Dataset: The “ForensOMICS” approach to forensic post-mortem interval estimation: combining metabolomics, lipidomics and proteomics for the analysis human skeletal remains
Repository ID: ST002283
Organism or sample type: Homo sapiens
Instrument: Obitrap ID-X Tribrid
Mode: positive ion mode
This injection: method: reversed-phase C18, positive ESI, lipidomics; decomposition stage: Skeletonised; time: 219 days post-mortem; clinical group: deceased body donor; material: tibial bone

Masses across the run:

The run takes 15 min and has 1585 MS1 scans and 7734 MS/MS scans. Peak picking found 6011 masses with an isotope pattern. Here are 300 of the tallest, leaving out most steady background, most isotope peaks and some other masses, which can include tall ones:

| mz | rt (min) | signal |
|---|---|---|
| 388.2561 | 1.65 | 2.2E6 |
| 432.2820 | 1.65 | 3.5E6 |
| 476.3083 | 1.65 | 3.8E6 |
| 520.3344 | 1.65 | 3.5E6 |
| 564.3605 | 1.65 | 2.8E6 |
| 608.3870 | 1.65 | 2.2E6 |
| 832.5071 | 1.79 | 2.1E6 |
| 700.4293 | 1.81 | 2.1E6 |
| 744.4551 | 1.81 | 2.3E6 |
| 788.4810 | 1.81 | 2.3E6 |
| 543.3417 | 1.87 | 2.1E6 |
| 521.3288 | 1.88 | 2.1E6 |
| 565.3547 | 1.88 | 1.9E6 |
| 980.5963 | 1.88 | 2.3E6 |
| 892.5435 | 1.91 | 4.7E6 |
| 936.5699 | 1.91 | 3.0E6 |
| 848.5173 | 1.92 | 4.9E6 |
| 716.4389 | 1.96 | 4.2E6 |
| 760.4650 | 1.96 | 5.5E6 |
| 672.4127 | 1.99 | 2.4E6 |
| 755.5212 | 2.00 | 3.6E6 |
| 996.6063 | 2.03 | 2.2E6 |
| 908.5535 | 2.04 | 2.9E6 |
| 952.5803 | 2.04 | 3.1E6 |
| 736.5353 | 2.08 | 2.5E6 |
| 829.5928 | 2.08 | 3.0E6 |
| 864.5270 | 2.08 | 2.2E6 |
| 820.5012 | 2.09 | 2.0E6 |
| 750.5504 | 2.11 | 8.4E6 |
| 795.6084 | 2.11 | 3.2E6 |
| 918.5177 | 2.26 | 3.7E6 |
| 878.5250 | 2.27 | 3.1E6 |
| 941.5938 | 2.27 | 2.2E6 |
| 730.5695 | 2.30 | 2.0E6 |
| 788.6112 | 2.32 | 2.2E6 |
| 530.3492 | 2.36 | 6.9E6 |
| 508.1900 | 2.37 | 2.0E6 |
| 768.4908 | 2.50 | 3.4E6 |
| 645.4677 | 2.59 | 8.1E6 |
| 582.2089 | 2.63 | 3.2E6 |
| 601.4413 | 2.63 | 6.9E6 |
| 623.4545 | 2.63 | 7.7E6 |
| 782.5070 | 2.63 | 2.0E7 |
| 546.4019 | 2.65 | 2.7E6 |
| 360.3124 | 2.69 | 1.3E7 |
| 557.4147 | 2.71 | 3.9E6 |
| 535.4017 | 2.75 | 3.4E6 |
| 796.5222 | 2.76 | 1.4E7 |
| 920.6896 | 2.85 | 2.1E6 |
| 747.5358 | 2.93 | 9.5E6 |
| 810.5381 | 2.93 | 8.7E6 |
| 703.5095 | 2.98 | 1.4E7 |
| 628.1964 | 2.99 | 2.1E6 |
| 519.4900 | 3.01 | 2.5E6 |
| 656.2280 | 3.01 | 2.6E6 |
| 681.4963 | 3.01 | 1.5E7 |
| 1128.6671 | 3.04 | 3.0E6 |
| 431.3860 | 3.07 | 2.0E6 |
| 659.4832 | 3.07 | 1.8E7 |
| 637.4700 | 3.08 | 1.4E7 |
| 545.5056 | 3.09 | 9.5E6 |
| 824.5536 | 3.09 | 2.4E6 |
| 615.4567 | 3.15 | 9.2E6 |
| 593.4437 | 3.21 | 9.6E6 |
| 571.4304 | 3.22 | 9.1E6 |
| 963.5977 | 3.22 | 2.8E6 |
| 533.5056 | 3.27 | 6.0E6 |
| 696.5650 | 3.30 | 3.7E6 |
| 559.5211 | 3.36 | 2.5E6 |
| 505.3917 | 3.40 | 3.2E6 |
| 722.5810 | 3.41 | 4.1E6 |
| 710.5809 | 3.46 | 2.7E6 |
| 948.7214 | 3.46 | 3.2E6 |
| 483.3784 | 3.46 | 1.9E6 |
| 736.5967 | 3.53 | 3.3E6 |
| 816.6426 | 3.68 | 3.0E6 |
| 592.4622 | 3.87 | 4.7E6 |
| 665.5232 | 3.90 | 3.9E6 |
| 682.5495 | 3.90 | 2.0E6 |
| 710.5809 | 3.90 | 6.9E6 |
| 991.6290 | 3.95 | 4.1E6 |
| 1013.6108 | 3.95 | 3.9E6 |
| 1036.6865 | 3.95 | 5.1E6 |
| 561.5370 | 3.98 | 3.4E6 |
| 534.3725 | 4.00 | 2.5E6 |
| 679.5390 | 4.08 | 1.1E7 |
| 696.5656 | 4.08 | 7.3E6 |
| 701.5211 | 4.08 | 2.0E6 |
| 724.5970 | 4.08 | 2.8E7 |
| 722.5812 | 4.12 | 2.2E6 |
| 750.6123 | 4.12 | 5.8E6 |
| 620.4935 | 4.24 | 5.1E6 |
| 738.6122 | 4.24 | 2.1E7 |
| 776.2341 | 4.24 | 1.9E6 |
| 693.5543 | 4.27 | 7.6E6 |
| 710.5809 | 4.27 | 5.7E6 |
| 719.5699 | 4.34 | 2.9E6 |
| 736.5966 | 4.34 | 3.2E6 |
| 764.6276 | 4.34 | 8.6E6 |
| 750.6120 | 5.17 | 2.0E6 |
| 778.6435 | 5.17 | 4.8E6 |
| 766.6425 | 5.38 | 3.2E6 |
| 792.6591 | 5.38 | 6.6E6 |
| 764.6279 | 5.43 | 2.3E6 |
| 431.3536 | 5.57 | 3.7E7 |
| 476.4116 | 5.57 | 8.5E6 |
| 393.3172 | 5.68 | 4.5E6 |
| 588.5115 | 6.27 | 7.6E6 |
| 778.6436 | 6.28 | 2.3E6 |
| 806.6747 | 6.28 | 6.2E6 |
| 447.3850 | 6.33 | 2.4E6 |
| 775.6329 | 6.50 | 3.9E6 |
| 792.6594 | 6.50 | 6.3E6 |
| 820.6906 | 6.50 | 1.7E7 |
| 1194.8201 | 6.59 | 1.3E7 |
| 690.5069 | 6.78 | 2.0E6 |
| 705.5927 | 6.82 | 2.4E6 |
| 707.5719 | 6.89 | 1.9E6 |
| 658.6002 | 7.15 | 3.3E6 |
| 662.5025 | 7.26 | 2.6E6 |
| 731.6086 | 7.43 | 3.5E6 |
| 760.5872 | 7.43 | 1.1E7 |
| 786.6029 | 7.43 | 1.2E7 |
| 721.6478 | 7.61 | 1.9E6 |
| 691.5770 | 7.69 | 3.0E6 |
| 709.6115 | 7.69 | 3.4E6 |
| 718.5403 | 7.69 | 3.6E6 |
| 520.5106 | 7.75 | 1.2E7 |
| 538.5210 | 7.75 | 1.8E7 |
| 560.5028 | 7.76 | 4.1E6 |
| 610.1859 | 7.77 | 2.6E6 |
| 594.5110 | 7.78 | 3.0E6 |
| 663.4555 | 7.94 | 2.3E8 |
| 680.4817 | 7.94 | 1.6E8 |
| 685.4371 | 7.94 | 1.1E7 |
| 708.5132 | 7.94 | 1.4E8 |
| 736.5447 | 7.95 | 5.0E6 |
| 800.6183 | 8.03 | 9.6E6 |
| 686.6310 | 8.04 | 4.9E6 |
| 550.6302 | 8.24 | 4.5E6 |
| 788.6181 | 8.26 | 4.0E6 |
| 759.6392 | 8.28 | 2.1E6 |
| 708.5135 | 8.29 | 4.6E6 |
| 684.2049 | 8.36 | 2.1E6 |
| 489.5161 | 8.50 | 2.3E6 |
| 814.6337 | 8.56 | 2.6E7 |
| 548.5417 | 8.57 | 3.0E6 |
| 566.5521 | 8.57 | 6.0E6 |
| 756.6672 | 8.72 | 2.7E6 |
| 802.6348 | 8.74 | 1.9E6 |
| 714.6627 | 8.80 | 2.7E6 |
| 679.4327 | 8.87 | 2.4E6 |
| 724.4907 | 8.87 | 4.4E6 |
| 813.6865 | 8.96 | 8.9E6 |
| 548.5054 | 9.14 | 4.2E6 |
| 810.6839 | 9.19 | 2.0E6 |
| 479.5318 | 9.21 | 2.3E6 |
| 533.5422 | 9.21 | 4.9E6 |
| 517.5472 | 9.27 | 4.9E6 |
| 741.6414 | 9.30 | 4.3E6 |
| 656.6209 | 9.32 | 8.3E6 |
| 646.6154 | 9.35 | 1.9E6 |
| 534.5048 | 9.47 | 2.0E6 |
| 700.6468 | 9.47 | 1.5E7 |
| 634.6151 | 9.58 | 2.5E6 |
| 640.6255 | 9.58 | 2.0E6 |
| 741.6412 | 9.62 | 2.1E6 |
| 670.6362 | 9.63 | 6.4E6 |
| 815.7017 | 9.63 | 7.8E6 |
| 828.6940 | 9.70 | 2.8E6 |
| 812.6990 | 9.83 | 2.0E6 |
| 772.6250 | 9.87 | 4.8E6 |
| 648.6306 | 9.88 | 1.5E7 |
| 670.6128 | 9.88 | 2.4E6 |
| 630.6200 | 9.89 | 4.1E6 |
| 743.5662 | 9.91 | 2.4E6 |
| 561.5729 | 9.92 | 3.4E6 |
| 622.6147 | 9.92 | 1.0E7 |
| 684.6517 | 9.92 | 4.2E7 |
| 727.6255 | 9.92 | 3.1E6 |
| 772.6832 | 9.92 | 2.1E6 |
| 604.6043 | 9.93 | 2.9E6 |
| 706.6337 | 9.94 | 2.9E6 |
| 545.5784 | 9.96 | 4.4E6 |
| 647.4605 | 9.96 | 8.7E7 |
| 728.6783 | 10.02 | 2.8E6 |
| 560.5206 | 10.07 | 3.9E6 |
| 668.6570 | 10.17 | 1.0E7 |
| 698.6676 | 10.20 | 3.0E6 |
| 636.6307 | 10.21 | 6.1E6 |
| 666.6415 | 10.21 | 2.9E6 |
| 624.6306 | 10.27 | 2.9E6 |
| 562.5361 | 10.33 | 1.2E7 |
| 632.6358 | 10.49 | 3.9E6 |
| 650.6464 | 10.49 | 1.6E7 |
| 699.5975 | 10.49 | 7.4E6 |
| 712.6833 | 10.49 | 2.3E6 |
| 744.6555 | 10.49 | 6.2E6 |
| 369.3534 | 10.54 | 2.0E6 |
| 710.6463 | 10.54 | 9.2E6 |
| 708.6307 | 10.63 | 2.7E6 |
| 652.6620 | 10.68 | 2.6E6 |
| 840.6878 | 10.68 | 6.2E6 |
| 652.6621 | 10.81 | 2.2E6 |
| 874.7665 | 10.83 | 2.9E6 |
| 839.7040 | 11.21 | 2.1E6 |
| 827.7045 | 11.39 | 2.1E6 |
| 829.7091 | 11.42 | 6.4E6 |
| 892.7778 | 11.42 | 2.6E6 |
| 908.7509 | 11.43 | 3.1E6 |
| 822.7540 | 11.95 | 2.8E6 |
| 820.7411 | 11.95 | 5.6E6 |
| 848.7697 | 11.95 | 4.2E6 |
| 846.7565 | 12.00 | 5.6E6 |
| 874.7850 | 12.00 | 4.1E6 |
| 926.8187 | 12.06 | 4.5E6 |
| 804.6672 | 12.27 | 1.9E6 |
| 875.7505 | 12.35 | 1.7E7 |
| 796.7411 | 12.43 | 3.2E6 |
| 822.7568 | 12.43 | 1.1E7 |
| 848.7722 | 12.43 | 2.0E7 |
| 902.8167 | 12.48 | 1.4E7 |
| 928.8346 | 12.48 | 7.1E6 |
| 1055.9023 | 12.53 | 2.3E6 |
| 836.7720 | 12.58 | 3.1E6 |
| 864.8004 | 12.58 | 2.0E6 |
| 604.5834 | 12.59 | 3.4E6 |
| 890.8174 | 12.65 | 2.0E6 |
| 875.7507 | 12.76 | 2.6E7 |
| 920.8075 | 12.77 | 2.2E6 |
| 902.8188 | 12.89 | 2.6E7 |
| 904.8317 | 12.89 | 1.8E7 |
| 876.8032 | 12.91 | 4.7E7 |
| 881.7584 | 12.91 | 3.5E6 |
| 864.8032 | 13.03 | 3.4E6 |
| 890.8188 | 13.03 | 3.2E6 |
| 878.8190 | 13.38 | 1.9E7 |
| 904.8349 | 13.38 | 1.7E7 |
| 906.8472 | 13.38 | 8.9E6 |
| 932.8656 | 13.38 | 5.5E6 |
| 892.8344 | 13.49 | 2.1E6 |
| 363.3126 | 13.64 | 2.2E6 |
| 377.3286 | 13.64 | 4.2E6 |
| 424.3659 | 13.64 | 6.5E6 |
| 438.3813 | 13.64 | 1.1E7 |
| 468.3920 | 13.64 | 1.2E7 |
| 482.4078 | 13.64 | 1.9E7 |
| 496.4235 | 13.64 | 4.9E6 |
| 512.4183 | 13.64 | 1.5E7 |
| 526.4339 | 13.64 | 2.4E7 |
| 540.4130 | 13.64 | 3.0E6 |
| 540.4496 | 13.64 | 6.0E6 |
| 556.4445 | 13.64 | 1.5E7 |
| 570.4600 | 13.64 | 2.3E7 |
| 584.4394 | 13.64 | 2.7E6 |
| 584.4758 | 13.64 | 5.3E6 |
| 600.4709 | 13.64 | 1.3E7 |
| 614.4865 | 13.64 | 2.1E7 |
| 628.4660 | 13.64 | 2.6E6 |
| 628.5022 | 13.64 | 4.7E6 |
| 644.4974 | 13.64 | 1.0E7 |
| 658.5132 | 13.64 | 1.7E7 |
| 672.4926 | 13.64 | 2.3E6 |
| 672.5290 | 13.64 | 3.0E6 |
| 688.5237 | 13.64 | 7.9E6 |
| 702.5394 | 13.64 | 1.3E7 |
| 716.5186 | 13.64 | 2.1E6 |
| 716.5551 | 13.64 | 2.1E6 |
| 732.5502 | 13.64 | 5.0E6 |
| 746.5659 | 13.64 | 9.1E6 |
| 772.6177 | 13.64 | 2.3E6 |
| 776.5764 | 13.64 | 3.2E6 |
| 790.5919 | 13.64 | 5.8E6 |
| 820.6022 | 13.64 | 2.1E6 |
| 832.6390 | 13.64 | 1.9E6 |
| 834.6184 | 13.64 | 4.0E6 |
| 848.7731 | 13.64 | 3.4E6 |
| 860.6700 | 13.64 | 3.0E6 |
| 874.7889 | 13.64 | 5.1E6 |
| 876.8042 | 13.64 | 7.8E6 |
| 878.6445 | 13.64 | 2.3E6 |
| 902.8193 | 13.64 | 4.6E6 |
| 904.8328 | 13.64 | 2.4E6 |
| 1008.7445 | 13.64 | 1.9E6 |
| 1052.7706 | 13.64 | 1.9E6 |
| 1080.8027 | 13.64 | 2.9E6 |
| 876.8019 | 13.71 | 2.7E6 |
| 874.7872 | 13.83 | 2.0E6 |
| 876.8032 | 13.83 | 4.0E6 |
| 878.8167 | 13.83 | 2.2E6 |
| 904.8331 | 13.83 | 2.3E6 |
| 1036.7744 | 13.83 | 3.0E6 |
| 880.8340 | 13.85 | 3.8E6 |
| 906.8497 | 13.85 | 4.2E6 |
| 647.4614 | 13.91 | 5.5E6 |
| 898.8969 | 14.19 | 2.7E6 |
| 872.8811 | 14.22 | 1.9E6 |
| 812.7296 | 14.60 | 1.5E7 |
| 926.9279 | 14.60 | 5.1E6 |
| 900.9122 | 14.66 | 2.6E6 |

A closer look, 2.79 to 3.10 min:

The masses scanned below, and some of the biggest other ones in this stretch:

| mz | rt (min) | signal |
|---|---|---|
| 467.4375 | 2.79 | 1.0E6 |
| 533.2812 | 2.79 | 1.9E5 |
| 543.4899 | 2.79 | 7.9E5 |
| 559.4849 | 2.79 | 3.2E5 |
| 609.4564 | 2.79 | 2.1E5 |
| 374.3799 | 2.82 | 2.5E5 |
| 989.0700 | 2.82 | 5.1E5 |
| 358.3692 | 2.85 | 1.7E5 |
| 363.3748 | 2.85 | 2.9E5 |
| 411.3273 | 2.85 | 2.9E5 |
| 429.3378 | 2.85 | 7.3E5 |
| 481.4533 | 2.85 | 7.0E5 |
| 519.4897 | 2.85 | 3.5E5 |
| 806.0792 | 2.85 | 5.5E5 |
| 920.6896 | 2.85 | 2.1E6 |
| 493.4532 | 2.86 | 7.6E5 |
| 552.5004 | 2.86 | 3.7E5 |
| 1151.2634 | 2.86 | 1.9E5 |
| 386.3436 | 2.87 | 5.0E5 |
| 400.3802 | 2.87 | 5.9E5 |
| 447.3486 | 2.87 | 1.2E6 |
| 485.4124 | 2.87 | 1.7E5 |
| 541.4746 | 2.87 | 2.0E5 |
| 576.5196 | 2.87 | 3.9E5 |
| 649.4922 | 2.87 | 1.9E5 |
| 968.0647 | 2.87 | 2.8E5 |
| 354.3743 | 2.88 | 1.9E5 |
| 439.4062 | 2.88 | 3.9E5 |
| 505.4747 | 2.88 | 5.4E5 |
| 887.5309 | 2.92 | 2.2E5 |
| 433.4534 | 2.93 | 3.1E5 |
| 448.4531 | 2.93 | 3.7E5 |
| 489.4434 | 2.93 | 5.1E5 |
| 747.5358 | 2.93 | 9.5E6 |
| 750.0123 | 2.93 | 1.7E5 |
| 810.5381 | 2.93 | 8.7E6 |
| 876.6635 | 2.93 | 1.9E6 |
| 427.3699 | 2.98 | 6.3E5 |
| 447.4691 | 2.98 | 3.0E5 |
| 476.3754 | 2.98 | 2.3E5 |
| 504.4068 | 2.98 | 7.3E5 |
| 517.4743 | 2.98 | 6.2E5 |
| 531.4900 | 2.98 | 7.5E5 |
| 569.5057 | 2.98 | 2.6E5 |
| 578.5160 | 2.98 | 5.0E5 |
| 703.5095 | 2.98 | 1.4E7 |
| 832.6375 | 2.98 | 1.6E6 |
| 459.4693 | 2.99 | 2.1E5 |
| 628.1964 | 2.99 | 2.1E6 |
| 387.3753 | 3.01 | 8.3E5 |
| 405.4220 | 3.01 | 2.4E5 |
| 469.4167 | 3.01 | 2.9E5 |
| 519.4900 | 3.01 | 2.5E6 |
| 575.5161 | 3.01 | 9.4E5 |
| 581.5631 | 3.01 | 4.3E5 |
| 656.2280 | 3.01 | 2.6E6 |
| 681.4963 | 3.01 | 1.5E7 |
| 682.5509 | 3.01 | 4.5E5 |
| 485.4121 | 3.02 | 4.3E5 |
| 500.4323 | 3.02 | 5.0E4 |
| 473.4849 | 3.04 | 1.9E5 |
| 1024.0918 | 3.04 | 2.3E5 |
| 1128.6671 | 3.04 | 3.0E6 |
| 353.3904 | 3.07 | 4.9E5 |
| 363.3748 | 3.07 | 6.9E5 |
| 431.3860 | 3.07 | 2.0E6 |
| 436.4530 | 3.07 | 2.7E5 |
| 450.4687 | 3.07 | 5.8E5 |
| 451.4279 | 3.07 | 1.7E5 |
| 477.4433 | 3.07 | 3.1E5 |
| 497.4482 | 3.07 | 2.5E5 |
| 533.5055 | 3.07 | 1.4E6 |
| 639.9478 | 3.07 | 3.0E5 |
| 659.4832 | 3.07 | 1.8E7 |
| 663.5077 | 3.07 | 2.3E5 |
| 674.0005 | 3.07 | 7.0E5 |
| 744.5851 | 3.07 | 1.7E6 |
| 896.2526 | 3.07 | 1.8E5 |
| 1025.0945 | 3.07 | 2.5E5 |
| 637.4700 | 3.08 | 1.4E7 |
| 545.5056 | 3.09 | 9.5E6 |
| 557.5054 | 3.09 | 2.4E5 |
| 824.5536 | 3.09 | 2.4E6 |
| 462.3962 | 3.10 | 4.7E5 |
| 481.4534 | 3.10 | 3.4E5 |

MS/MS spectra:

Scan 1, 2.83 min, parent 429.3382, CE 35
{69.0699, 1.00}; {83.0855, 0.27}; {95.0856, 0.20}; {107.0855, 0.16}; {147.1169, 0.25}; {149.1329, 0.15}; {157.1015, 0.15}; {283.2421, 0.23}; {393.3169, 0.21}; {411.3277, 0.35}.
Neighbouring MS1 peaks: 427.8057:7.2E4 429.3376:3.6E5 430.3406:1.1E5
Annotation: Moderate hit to Ergosterol peroxide, CC(C)C(C)C=CC(C)C1CCC2C1(C)CCC1C23C=CC2(CC(O)CCC12C)OO3; C28H44O3 as [M+H]+. The formula is firmer than the structure. Compound class: Steroids and steroid derivatives.
Fragment ions: 411.3277: C28H43O2+; 393.3169: C28H41O+; 157.1015: C12H13+; 149.1329: C11H17+; 147.1169: C11H15+; 107.0855: C8H11+; 95.0856: C7H11+; 83.0855: C6H11+; 69.0699: C5H9+

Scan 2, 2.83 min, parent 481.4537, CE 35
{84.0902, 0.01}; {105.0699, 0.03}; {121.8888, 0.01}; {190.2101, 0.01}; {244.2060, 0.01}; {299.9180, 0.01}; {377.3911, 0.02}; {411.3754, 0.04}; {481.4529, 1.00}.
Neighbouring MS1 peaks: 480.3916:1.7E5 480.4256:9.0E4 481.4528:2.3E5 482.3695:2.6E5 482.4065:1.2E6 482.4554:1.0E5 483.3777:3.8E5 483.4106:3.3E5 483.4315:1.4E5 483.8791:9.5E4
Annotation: Ion formula C33H57N2+; adduct and structure open.

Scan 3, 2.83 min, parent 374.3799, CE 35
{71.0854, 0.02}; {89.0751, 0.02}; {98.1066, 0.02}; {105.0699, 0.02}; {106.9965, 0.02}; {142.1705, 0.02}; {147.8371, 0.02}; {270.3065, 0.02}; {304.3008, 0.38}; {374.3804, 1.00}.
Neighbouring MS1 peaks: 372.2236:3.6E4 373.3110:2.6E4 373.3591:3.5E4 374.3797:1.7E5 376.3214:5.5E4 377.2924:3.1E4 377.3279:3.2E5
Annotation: Ion formula C26H48N+; adduct and structure open. Class: Pyridines and derivatives. A better scan would help confirm this.
Fragment ions: 374.3804: C26H48N+ precursor; 304.3008: C21H38N+; 105.0699: C8H9+; 71.0854: C5H11+
Ranked candidates for C26H48N [M]+: 3,5-dioctyl-1-pentylpyridin-1-ium, CCCCCCCCc1cc(CCCCCCCC)c[n+](CCCCC)c1, p=0.11; 3,4-dioctyl-1-pentylpyridin-1-ium, CCCCCCCCc1cc[n+](CCCCC)cc1CCCCCCCC, p=0.04; 4-hexadecyl-1-pentylpyridin-1-ium, CCCCCCCCCCCCCCCCc1cc[n+](CCCCC)cc1, p=0.03; other, p=0.82

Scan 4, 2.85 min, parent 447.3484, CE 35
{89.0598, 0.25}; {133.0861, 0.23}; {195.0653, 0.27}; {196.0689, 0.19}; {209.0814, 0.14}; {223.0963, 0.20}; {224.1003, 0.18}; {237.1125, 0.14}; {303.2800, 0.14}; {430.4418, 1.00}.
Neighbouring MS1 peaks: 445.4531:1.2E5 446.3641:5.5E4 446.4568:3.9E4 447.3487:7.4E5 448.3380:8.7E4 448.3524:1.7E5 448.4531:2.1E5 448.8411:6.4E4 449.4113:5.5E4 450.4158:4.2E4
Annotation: Tentative composition C28H47O4+. Another ion of the same compound would help confirm this. Much of the strong signal is not assigned to this ion.

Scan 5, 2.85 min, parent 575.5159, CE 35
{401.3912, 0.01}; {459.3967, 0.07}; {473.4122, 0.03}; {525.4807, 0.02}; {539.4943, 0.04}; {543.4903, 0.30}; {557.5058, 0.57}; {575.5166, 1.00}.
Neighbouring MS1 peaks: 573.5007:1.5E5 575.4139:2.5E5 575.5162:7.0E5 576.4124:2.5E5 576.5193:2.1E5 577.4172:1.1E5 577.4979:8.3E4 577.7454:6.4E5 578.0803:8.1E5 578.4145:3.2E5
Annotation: Tentative composition C36H67N2O3+.
Fragment ions: 575.5166: C36H67N2O3+ precursor; 557.5058: C36H65N2O2+; 543.4903: C35H63N2O2+; 539.4943: C36H63N2O+; 473.4122: C30H53N2O2+

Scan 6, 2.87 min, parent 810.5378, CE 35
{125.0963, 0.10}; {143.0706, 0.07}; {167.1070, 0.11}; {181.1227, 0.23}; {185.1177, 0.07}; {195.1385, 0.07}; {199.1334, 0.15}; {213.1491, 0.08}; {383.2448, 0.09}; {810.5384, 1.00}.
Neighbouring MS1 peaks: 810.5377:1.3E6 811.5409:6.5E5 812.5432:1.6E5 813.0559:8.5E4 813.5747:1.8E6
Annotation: Ion formula C44H76NO12+; adduct and structure open. Class: Carboxylic acids and derivatives.
Fragment ions: 810.5384: C44H76NO12+ precursor; 383.2448: C24H33NO3+•; 213.1491: C12H21O3+; 199.1334: C11H19O3+; 195.1385: C12H19O2+; 185.1177: C10H17O3+; 181.1227: C11H17O2+; 167.1070: C10H15O2+; 143.0706: C7H11O3+; 125.0963: C8H13O+

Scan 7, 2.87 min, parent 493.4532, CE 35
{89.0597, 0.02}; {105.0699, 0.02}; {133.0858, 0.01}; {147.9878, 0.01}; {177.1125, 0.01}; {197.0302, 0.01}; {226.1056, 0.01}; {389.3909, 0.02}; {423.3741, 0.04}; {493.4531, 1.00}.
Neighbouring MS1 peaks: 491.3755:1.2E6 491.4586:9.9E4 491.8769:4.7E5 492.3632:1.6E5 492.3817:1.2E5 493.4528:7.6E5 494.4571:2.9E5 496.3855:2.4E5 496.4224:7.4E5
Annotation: Fragments with one fitting formula: 105.0699 C8H9+, 89.0597 C4H9O2+. Possible markers: 89.0597 (polyethylene glycol unit).

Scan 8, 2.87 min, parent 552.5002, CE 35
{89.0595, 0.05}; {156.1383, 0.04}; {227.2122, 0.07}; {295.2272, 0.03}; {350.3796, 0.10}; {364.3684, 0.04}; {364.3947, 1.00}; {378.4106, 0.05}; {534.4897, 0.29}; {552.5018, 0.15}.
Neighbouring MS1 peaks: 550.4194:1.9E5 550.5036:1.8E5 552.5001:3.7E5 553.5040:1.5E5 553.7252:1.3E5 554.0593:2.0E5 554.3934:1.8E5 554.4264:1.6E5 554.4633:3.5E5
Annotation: Tentative composition C34H66NO4+.
Fragment ions: 552.5018: C34H66NO4+ precursor; 534.4897: C34H64NO3+; 378.4106: C26H52N+; 364.3947: C25H50N+; 350.3796: C24H48N+; 156.1383: C9H18NO+

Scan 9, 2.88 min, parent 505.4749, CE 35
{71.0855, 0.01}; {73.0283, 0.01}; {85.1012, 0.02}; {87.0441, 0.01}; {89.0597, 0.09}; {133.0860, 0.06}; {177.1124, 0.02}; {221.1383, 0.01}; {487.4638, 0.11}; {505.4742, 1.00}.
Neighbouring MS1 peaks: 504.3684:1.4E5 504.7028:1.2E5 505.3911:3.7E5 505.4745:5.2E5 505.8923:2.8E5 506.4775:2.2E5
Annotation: Precursor loses H2O to 487.4638. Fragments with one fitting formula: 89.0597 C4H9O2+, 87.0441 C4H7O2+, 85.1012 C6H13+, 73.0283 C3H5O2+, 71.0855 C5H11+. Possible markers: 89.0597 (polyethylene glycol unit). The spectrum may be mixed.

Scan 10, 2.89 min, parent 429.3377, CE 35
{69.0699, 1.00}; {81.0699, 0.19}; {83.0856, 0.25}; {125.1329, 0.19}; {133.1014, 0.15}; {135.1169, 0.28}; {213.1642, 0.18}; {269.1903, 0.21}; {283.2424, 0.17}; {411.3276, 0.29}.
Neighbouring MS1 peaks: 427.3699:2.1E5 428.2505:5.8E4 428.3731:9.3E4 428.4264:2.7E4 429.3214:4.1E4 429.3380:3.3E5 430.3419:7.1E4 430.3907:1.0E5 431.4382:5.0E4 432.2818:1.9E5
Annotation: Ion formula C28H45O3+; adduct and structure open.
Fragment ions: 411.3276: C28H43O2+; 283.2424: C21H31+; 269.1903: C19H25O+; 213.1642: C16H21+; 135.1169: C10H15+; 125.1329: C9H17+; 83.0856: C6H11+; 81.0699: C6H9+; 69.0699: C5H9+

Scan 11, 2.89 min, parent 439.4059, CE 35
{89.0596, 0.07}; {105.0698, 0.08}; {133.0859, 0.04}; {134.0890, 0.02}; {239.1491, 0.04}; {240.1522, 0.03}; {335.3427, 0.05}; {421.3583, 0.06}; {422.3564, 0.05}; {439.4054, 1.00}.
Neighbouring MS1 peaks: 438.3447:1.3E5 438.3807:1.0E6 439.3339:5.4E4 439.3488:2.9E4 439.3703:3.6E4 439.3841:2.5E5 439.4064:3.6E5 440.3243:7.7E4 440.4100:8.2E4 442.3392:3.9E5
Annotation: Fragments with one fitting formula: 105.0698 C8H9+, 89.0596 C4H9O2+. Possible markers: 89.0596 (polyethylene glycol unit). The spectrum may be mixed.

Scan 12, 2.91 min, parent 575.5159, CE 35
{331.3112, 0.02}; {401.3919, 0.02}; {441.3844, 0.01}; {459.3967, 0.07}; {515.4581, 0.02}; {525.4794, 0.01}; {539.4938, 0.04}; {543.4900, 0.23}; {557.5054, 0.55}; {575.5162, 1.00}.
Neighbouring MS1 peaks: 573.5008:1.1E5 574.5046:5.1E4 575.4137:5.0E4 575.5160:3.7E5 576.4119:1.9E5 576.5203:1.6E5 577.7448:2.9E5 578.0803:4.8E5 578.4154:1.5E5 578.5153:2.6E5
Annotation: Tentative composition C36H67N2O3+.
Fragment ions: 575.5162: C36H67N2O3+ precursor; 557.5054: C36H65N2O2+; 543.4900: C35H63N2O2+; 539.4938: C36H63N2O+

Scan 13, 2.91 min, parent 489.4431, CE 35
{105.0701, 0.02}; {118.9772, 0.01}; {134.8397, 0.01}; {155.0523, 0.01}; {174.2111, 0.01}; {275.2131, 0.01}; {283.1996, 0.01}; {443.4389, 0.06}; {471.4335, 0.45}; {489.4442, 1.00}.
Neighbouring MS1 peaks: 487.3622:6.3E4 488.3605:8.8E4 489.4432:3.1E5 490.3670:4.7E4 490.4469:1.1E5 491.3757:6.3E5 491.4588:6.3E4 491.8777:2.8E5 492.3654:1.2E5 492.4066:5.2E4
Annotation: Tentative composition C31H57N2O2+. A better scan would help confirm this.

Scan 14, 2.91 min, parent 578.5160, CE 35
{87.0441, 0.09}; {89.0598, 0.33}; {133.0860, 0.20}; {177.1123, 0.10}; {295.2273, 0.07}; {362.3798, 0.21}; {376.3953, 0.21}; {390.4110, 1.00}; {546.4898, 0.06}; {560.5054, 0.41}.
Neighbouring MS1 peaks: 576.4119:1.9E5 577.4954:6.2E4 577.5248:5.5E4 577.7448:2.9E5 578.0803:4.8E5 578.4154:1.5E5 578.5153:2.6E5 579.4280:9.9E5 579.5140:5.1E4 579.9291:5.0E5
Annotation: Tentative composition C36H68NO4+. The spectrum may be mixed.
Fragment ions: 560.5054: C36H66NO3+; 546.4898: C35H64NO3+; 390.4110: C27H52N+; 376.3953: C26H50N+; 295.2273: C18H31O3+; 87.0441: C4H7O2+

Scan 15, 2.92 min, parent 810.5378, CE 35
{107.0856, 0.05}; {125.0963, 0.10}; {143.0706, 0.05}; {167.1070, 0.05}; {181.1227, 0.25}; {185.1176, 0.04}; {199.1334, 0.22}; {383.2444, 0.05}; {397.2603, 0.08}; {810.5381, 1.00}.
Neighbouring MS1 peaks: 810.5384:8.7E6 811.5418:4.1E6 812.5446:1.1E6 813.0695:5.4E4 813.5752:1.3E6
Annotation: Tentatively CCC1CC2CCC(O2)C(C)C(=O)OC(C(C)C)CC2CCC(O2)C(C)C(=O)OC(CC)CC2CCC(O2)C(C)C(=O)OC(C)CC2CCC(O2)C(C)C(=O)O1 or a related isomer (C44H72O12, [M+NH4]+).
Fragment ions: 810.5381: C44H76NO12+ precursor; 397.2603: C22H37O6+; 383.2444: C21H35O6+; 199.1334: C11H19O3+; 185.1176: C10H17O3+; 181.1227: C11H17O2+; 167.1070: C10H15O2+; 143.0706: C7H11O3+; 125.0963: C8H13O+; 107.0856: C8H11+

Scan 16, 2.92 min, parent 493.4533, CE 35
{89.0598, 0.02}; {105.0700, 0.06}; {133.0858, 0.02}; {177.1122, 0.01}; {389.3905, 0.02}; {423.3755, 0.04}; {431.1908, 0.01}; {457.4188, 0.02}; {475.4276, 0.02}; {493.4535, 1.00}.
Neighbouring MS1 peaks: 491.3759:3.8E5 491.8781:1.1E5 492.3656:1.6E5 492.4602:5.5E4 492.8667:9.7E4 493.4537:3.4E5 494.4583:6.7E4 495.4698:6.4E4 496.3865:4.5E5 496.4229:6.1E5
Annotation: Fragments with one fitting formula: 105.0700 C8H9+, 89.0598 C4H9O2+. Possible markers: 89.0598 (polyethylene glycol unit).

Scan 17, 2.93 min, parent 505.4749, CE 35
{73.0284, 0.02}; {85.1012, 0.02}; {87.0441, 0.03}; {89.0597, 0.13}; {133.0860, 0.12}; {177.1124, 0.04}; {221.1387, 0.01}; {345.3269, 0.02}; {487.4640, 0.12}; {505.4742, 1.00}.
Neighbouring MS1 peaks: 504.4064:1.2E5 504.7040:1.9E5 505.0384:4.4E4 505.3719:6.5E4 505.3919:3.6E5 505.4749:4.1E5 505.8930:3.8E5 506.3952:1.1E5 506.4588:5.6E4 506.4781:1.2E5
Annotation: Precursor loses H2O to 487.4640. Fragments with one fitting formula: 89.0597 C4H9O2+, 87.0441 C4H7O2+, 85.1012 C6H13+, 73.0284 C3H5O2+. Possible markers: 89.0597 (polyethylene glycol unit). The spectrum may be mixed.

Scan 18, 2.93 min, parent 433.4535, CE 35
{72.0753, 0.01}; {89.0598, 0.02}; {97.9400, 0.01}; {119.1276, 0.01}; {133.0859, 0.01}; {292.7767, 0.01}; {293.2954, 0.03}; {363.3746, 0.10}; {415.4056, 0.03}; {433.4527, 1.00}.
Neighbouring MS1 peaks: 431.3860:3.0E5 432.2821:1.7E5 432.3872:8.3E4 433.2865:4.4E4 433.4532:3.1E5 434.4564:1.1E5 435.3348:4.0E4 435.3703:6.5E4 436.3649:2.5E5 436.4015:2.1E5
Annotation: Ion formula C29H57N2+; adduct and structure open. A better scan would help confirm this.

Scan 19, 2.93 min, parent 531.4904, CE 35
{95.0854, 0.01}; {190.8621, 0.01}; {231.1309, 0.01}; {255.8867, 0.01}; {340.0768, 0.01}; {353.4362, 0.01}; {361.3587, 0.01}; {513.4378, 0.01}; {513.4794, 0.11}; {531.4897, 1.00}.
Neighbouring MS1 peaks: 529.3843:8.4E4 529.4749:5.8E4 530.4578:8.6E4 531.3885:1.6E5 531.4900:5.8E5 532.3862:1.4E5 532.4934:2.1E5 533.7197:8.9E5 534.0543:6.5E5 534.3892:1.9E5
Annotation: Tentative composition C34H63N2O2+. A better scan would help confirm this.
Fragment ions: 531.4897: C34H63N2O2+ precursor; 513.4794: C34H61N2O+; 361.3587: C24H45N2+; 95.0854: C7H11+

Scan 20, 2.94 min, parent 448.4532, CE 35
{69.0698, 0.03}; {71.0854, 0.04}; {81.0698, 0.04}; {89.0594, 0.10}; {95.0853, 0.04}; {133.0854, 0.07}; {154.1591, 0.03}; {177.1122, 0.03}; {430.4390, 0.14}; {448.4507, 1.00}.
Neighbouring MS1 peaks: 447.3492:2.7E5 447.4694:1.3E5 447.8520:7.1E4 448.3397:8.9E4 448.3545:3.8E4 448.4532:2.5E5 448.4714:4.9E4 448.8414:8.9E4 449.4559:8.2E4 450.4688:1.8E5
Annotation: Fragments with one fitting formula: 154.1591 C10H20N+, 95.0853 C7H11+, 89.0594 C4H9O2+, 81.0698 C6H9+, 71.0854 C5H11+, 69.0698 C5H9+. Possible markers: 89.0594 (polyethylene glycol unit). The spectrum may be mixed.

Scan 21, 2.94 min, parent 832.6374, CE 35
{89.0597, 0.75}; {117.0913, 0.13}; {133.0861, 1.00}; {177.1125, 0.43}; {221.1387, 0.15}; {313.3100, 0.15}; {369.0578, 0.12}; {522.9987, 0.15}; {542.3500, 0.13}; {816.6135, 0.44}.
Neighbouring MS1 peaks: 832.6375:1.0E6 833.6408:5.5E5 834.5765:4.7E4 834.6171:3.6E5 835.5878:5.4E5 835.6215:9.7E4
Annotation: Tentatively CCCCCCCCCCCCCCCCOCCOCCOCCOCCOCCOCCOCCOCCOCCOCCOCCOCCOCCO or a related isomer (C42H86O14, [M+NH4]+). Class: Organooxygen compounds.
Fragment ions: 313.3100: C20H41O2+; 221.1387: C10H21O5+; 177.1125: C8H17O4+; 117.0913: C6H13O2+; 89.0597: C4H9O2+

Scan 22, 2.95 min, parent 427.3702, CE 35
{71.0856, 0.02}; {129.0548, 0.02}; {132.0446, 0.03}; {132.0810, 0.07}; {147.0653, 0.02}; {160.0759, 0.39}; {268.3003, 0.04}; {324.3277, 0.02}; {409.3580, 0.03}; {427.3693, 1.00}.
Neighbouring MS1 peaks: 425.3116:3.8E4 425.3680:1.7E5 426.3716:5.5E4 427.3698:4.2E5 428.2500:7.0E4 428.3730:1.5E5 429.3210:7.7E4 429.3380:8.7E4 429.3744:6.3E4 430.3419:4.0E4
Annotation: Tentatively CCCCCCCCC=CCCCCCCCCNCCc1c[nH]c2ccc(O)cc12 or a related isomer (C28H46N2O, [M+H]+).
Fragment ions: 427.3693: C28H47N2O+ precursor; 409.3580: C28H45N2+; 268.3003: C18H38N+; 160.0759: C10H10NO+; 132.0810: C9H10N+; 132.0446: C8H6NO+; 71.0856: C5H11+

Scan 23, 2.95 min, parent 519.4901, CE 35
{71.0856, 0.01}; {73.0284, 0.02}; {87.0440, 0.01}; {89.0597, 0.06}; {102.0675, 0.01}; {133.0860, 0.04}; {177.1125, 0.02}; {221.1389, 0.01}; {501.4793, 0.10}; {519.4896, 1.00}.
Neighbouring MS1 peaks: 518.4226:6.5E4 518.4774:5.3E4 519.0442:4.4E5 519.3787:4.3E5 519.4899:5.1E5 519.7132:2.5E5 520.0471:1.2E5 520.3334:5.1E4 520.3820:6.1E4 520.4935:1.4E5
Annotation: Precursor loses H2O to 501.4793. Fragments with one fitting formula: 89.0597 C4H9O2+, 87.0440 C4H7O2+, 73.0284 C3H5O2+, 71.0856 C5H11+. Possible markers: 89.0597 (polyethylene glycol unit). The spectrum may be mixed.

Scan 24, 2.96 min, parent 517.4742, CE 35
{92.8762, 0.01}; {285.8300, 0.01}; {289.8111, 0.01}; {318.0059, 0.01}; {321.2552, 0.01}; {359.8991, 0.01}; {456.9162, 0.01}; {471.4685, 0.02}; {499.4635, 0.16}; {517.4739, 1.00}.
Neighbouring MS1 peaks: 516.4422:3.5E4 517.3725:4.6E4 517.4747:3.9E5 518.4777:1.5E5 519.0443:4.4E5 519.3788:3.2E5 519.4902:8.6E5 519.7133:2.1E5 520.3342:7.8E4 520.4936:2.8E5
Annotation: Precursor loses H2O to 499.4635, CH2O2 to 471.4685. Ranked ion formulas (unconfirmed): C33H61N2O2+ 0.86. Top candidate: [M+H]+ of C33H60N2O2. If C33H61N2O2+: assigned product ions: 499.4635 C33H59N2O+, 471.4685 C32H59N2+.

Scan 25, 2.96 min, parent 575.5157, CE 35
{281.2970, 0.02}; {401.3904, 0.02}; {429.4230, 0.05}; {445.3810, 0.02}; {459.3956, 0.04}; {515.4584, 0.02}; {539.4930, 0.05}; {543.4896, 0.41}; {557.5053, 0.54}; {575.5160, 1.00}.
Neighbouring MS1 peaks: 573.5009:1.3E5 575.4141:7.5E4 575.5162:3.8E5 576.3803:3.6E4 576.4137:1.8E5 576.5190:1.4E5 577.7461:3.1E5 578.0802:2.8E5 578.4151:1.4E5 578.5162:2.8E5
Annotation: Tentative composition C36H67N2O3+.
Fragment ions: 575.5160: C36H67N2O3+ precursor; 557.5053: C36H65N2O2+; 543.4896: C35H63N2O2+; 539.4930: C36H63N2O+; 459.3956: C29H51N2O2+

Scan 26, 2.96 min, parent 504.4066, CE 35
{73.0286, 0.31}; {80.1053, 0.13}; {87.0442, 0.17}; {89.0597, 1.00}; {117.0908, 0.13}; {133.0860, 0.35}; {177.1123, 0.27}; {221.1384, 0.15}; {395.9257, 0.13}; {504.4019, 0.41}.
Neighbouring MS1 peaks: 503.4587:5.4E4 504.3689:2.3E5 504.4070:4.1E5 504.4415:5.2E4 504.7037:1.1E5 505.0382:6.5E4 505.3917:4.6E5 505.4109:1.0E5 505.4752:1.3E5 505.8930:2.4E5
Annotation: Fragments with one fitting formula: 117.0908 C6H13O2+, 89.0597 C4H9O2+, 87.0442 C4H7O2+, 73.0286 C3H5O2+. Possible markers: 89.0597 (polyethylene glycol unit). The spectrum may be mixed.

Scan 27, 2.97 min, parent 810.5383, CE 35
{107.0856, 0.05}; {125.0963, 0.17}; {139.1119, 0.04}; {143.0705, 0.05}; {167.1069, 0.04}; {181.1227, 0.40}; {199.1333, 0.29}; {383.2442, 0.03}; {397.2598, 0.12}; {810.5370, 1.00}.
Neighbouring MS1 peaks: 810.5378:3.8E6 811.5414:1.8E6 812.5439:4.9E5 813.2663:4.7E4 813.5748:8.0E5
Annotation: Tentatively CCC1CC2CCC(O2)C(C)C(=O)OC(C(C)C)CC2CCC(O2)C(C)C(=O)OC(CC)CC2CCC(O2)C(C)C(=O)OC(C)CC2CCC(O2)C(C)C(=O)O1 or a related isomer (C44H72O12, [M+NH4]+).
Fragment ions: 810.5370: C44H76NO12+ precursor; 397.2598: C22H37O6+; 383.2442: C21H35O6+; 199.1333: C11H19O3+; 181.1227: C11H17O2+; 167.1069: C10H15O2+; 143.0705: C7H11O3+; 139.1119: C9H15O+; 125.0963: C8H13O+; 107.0856: C8H11+

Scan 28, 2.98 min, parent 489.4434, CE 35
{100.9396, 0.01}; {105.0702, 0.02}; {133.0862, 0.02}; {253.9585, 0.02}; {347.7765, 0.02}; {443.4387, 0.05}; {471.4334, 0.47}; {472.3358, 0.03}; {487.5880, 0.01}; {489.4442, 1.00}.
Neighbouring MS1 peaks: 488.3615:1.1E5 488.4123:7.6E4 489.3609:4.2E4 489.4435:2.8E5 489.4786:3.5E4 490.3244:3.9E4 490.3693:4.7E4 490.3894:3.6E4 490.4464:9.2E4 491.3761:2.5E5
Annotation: Tentative composition C31H57N2O2+. A better scan would help confirm this.

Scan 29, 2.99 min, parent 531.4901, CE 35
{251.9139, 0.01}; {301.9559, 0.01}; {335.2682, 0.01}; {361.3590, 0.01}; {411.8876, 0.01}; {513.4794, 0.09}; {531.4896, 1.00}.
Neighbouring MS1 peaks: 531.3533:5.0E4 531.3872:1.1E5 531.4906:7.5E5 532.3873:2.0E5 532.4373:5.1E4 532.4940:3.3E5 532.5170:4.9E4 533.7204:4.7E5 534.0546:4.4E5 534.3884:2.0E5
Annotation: Tentative composition C34H63N2O2+. A better scan would help confirm this.
Fragment ions: 531.4896: C34H63N2O2+ precursor; 513.4794: C34H61N2O+; 361.3590: C24H45N2+

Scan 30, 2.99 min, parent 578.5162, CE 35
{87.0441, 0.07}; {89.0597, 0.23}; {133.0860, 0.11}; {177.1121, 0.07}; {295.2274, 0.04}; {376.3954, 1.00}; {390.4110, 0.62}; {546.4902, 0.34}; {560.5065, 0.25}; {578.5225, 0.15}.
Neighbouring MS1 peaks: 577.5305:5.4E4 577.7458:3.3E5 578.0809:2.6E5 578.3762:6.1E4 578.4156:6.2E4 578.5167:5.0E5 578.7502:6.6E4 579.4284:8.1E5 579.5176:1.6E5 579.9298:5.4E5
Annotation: Tentative composition C36H68NO4+.
Fragment ions: 546.4902: C35H64NO3+; 390.4110: C27H52N+; 376.3954: C26H50N+; 295.2274: C18H31O3+; 87.0441: C4H7O2+

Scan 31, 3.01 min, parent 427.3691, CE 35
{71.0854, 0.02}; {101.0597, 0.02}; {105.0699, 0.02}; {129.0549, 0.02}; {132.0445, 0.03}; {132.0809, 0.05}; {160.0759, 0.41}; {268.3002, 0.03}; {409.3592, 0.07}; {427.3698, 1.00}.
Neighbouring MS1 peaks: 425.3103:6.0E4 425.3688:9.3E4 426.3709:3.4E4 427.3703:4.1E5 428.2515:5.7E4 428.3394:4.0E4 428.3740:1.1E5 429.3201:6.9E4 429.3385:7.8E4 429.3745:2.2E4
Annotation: Tentatively CCCCCCCCC=CCCCCCCCCNCCc1c[nH]c2ccc(O)cc12 or a related isomer (C28H46N2O, [M+H]+).
Fragment ions: 427.3698: C28H47N2O+ precursor; 409.3592: C28H45N2+; 268.3002: C18H38N+; 160.0759: C10H10NO+; 132.0809: C9H10N+; 132.0445: C8H6NO+; 105.0699: C8H9+; 71.0854: C5H11+

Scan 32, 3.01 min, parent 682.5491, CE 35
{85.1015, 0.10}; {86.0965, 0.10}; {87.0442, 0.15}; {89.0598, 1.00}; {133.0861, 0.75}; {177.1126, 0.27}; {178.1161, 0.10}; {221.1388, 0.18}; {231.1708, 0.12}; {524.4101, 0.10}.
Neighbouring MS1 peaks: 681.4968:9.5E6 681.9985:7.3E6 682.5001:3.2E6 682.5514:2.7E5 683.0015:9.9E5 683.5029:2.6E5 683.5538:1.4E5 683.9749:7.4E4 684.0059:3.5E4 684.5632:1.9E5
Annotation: Fragments with one fitting formula: 89.0598 C4H9O2+, 87.0442 C4H7O2+, 86.0965 C5H12N+, 85.1015 C6H13+. Possible markers: 89.0598 (polyethylene glycol unit). The spectrum may be mixed.

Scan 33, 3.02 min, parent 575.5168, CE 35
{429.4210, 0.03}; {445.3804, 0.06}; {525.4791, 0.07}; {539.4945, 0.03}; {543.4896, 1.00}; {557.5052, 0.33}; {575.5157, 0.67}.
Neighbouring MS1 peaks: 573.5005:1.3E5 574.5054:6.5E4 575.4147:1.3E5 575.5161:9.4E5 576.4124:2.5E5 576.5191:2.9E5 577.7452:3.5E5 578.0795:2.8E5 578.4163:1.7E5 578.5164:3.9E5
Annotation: Precursor loses H2O to 557.5052, CH4O to 543.4896. Ranked ion formulas (unconfirmed): C36H67N2O3+ 0.85. Top candidate: [M+H]+ of C36H66N2O3. If C36H67N2O3+: fragments: 557.5052 C36H65N2O2+, 543.4896 C35H63N2O2+, 525.4791 C35H61N2O+, 445.3804 C28H49N2O2+.

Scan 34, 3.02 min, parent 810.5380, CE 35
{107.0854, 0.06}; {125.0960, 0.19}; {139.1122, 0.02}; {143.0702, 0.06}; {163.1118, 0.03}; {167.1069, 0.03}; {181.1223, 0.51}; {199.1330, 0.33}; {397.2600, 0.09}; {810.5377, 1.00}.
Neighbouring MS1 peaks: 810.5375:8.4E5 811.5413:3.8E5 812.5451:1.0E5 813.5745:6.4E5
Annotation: Tentatively CCC1CC2CCC(O2)C(C)C(=O)OC(C(C)C)CC2CCC(O2)C(C)C(=O)OC(CC)CC2CCC(O2)C(C)C(=O)OC(C)CC2CCC(O2)C(C)C(=O)O1 or a related isomer (C44H72O12, [M+NH4]+).
Fragment ions: 810.5377: C44H76NO12+ precursor; 397.2600: C22H37O6+; 199.1330: C11H19O3+; 181.1223: C11H17O2+; 167.1069: C10H15O2+; 163.1118: C11H15O+; 143.0702: C7H11O3+; 139.1122: C9H15O+; 125.0960: C8H13O+; 107.0854: C8H11+

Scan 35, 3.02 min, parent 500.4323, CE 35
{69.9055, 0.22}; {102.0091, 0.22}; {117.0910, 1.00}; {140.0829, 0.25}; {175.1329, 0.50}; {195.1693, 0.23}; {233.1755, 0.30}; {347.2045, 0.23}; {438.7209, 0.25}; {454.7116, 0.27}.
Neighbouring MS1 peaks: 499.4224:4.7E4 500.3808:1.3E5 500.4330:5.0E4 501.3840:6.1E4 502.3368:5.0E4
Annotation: Tentative composition C29H58NO5+. A better scan would help confirm this. The spectrum may be mixed.
Fragment ions: 233.1755: C12H25O4+; 175.1329: C9H19O3+; 117.0910: C6H13O2+

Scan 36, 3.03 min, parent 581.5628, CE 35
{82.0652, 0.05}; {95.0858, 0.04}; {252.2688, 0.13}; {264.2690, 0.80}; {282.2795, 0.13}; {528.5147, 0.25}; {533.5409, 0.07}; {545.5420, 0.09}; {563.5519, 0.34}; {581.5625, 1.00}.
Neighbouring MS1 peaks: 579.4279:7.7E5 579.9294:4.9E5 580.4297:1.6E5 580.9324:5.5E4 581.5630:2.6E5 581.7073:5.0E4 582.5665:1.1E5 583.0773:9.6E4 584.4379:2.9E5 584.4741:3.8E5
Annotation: Ion C36H73N2O3+, likely [M+NH4]+ of C36H69NO3; structure open.
Fragment ions: 581.5625: C36H73N2O3+ precursor; 563.5519: C36H71N2O2+; 545.5420: C36H69N2O+; 533.5409: C35H69N2O+; 528.5147: C36H66NO+; 282.2795: C18H36NO+; 264.2690: C18H34N+; 252.2688: C17H34N+; 95.0858: C7H11+; 82.0652: C5H8N+

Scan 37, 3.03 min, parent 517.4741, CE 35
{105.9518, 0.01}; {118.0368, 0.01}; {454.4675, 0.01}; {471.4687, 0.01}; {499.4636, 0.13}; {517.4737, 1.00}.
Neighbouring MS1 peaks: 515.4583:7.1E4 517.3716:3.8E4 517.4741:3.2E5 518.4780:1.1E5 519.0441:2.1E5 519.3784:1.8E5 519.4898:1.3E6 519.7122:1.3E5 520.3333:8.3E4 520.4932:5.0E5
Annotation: Precursor loses H2O to 499.4636, CH2O2 to 471.4687. Ranked ion formulas (unconfirmed): C33H61N2O2+ 0.89. Top candidate: [M+H]+ of C33H60N2O2. If C33H61N2O2+: assigned ions: 499.4636 C33H59N2O+, 471.4687 C32H59N2+.

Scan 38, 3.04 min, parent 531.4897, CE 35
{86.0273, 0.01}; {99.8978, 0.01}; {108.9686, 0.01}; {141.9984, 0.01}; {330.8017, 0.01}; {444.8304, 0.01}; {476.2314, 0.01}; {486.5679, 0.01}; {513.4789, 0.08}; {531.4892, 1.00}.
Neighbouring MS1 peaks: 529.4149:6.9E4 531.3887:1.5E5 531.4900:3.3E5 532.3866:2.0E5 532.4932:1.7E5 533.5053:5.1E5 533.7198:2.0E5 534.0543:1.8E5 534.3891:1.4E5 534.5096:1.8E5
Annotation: Tentative composition C34H63N2O2+.
Fragment ions: 531.4892: C34H63N2O2+ precursor; 513.4789: C34H61N2O+

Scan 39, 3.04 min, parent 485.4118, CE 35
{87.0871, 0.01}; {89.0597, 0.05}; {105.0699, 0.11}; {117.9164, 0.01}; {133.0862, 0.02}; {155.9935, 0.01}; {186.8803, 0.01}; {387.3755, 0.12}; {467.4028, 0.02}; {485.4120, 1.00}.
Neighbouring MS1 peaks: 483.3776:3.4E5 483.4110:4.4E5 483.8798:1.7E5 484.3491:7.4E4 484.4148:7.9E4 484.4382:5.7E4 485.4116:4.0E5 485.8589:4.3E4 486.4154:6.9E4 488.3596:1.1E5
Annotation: Fragments with one fitting formula: 105.0699 C8H9+, 89.0597 C4H9O2+. Possible markers: 89.0597 (polyethylene glycol unit).

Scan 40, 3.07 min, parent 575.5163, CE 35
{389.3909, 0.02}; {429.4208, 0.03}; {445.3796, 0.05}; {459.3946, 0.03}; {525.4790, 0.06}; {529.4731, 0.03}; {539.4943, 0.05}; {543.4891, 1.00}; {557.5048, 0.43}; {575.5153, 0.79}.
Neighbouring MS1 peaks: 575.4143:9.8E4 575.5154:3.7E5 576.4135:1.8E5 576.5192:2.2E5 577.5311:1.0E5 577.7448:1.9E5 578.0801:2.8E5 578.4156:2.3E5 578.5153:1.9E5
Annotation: Formula C36H66N2O3 ([M+H]+), rings plus double bonds: 5. No structure assigned.
Fragment ions: 575.5153: C36H67N2O3+ precursor; 557.5048: C36H65N2O2+; 543.4891: C35H63N2O2+; 539.4943: C36H63N2O+; 525.4790: C35H61N2O+; 445.3796: C28H49N2O2+

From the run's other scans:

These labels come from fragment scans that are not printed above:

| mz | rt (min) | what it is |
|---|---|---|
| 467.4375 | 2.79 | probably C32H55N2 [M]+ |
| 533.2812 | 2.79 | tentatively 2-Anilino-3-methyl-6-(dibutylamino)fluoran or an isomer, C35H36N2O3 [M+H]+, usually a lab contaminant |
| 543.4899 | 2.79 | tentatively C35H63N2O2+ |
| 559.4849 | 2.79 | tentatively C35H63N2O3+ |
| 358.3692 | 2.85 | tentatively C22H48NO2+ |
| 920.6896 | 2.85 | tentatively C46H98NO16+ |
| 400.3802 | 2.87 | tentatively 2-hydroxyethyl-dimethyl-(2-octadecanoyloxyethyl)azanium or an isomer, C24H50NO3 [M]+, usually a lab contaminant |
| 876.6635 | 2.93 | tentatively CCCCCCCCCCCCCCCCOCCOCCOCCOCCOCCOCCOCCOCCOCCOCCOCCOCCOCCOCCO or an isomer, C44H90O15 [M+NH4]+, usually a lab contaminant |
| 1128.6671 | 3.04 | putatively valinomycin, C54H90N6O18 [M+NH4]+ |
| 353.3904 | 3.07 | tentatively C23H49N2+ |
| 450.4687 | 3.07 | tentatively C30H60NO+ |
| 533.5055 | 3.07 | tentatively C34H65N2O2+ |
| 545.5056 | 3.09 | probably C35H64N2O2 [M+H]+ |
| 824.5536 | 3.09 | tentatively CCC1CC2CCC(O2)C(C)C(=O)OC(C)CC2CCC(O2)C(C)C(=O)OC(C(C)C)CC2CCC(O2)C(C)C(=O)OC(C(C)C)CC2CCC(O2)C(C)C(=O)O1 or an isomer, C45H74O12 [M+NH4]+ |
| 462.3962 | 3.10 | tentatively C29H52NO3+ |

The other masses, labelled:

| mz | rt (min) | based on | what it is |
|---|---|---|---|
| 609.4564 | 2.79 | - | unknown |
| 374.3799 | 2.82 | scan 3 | probably C26H48N+ |
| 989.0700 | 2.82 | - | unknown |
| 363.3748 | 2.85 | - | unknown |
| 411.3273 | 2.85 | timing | probably [M+H-H2O]+ of the molecule that gives 429.3378 (tentatively Ergosterol peroxide or an isomer) |
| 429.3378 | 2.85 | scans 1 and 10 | tentatively Ergosterol peroxide or an isomer, C28H44O3 [M+H]+ |
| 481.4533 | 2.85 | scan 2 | probably C33H57N2+ |
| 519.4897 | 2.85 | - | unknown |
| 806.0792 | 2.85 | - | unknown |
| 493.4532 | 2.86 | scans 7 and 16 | unknown |
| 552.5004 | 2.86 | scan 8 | tentatively C34H66NO4+ |
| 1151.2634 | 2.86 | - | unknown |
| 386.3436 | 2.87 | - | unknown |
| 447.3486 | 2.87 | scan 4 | tentatively C28H47O4+ (the spectrum may be mixed) |
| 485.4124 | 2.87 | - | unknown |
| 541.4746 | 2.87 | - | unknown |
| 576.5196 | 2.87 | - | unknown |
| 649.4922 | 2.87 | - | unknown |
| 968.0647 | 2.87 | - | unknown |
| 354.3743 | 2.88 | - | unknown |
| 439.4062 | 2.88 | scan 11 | unknown |
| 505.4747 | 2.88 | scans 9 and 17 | unknown |
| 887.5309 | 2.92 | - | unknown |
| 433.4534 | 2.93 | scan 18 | probably C29H57N2+ |
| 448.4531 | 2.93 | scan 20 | unknown |
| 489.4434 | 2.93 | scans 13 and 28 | tentatively C31H57N2O2+ |
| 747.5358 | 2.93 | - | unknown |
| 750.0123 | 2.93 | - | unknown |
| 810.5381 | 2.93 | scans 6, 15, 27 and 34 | tentatively CCC1CC2CCC(O2)C(C)C(=O)OC(C(C)C)CC2CCC(O2)C(C)C(=O)OC(CC)CC2CCC(O2)C(C)C(=O)OC(C)CC2CCC(O2)C(C)C(=O)O1 or an isomer, C44H72O12 [M+NH4]+ |
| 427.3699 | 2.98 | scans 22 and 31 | tentatively CCCCCCCCC=CCCCCCCCCNCCc1c[nH]c2ccc(O)cc12 or an isomer, C28H46N2O [M+H]+ |
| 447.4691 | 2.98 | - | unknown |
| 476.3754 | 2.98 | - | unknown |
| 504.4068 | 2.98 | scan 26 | unknown |
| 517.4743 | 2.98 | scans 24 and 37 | unknown |
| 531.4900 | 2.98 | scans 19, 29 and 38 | tentatively C34H63N2O2+ |
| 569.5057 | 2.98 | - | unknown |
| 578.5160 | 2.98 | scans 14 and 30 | tentatively C36H68NO4+ (the spectrum may be mixed) |
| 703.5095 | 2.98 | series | probably an ethoxylated polymer, in a series with steps of C2H4O |
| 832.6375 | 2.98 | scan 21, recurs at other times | tentatively CCCCCCCCCCCCCCCCOCCOCCOCCOCCOCCOCCOCCOCCOCCOCCOCCOCCOCCO or an isomer, C42H86O14 [M+NH4]+, usually a lab contaminant (perhaps background, or a peak's tail) |
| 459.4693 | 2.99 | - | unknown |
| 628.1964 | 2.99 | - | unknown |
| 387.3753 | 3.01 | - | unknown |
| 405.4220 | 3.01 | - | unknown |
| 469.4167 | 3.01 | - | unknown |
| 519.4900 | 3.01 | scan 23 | unknown |
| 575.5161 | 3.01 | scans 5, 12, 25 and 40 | probably C36H66N2O3 [M+H]+ |
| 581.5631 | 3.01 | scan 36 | probably C36H69NO3 [M+NH4]+ |
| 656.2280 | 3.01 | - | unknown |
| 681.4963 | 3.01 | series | probably an ethoxylated polymer, in a series with steps of C2H4O |
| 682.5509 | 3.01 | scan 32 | unknown |
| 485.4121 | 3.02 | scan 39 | unknown |
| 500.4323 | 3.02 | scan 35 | tentatively C29H58NO5+ (the spectrum may be mixed) |
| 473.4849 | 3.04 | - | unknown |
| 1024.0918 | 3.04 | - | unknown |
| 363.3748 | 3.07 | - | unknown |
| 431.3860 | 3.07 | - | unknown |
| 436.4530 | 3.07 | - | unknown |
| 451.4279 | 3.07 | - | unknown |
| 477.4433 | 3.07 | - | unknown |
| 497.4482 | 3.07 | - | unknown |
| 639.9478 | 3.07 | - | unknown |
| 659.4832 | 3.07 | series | probably an ethoxylated polymer, in a series with steps of C2H4O |
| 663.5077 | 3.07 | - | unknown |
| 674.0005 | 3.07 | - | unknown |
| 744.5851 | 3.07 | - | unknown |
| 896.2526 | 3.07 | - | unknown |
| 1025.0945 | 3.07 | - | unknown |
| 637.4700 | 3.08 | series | probably an ethoxylated polymer, in a series with steps of C2H4O |
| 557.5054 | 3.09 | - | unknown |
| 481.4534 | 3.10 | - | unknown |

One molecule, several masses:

- At 2.85 min, 2 masses probably come from one molecule, tentatively Ergosterol peroxide or an isomer (C28H44O3): 429.3378 [M+H]+ and 411.3273 [M+H-H2O]+.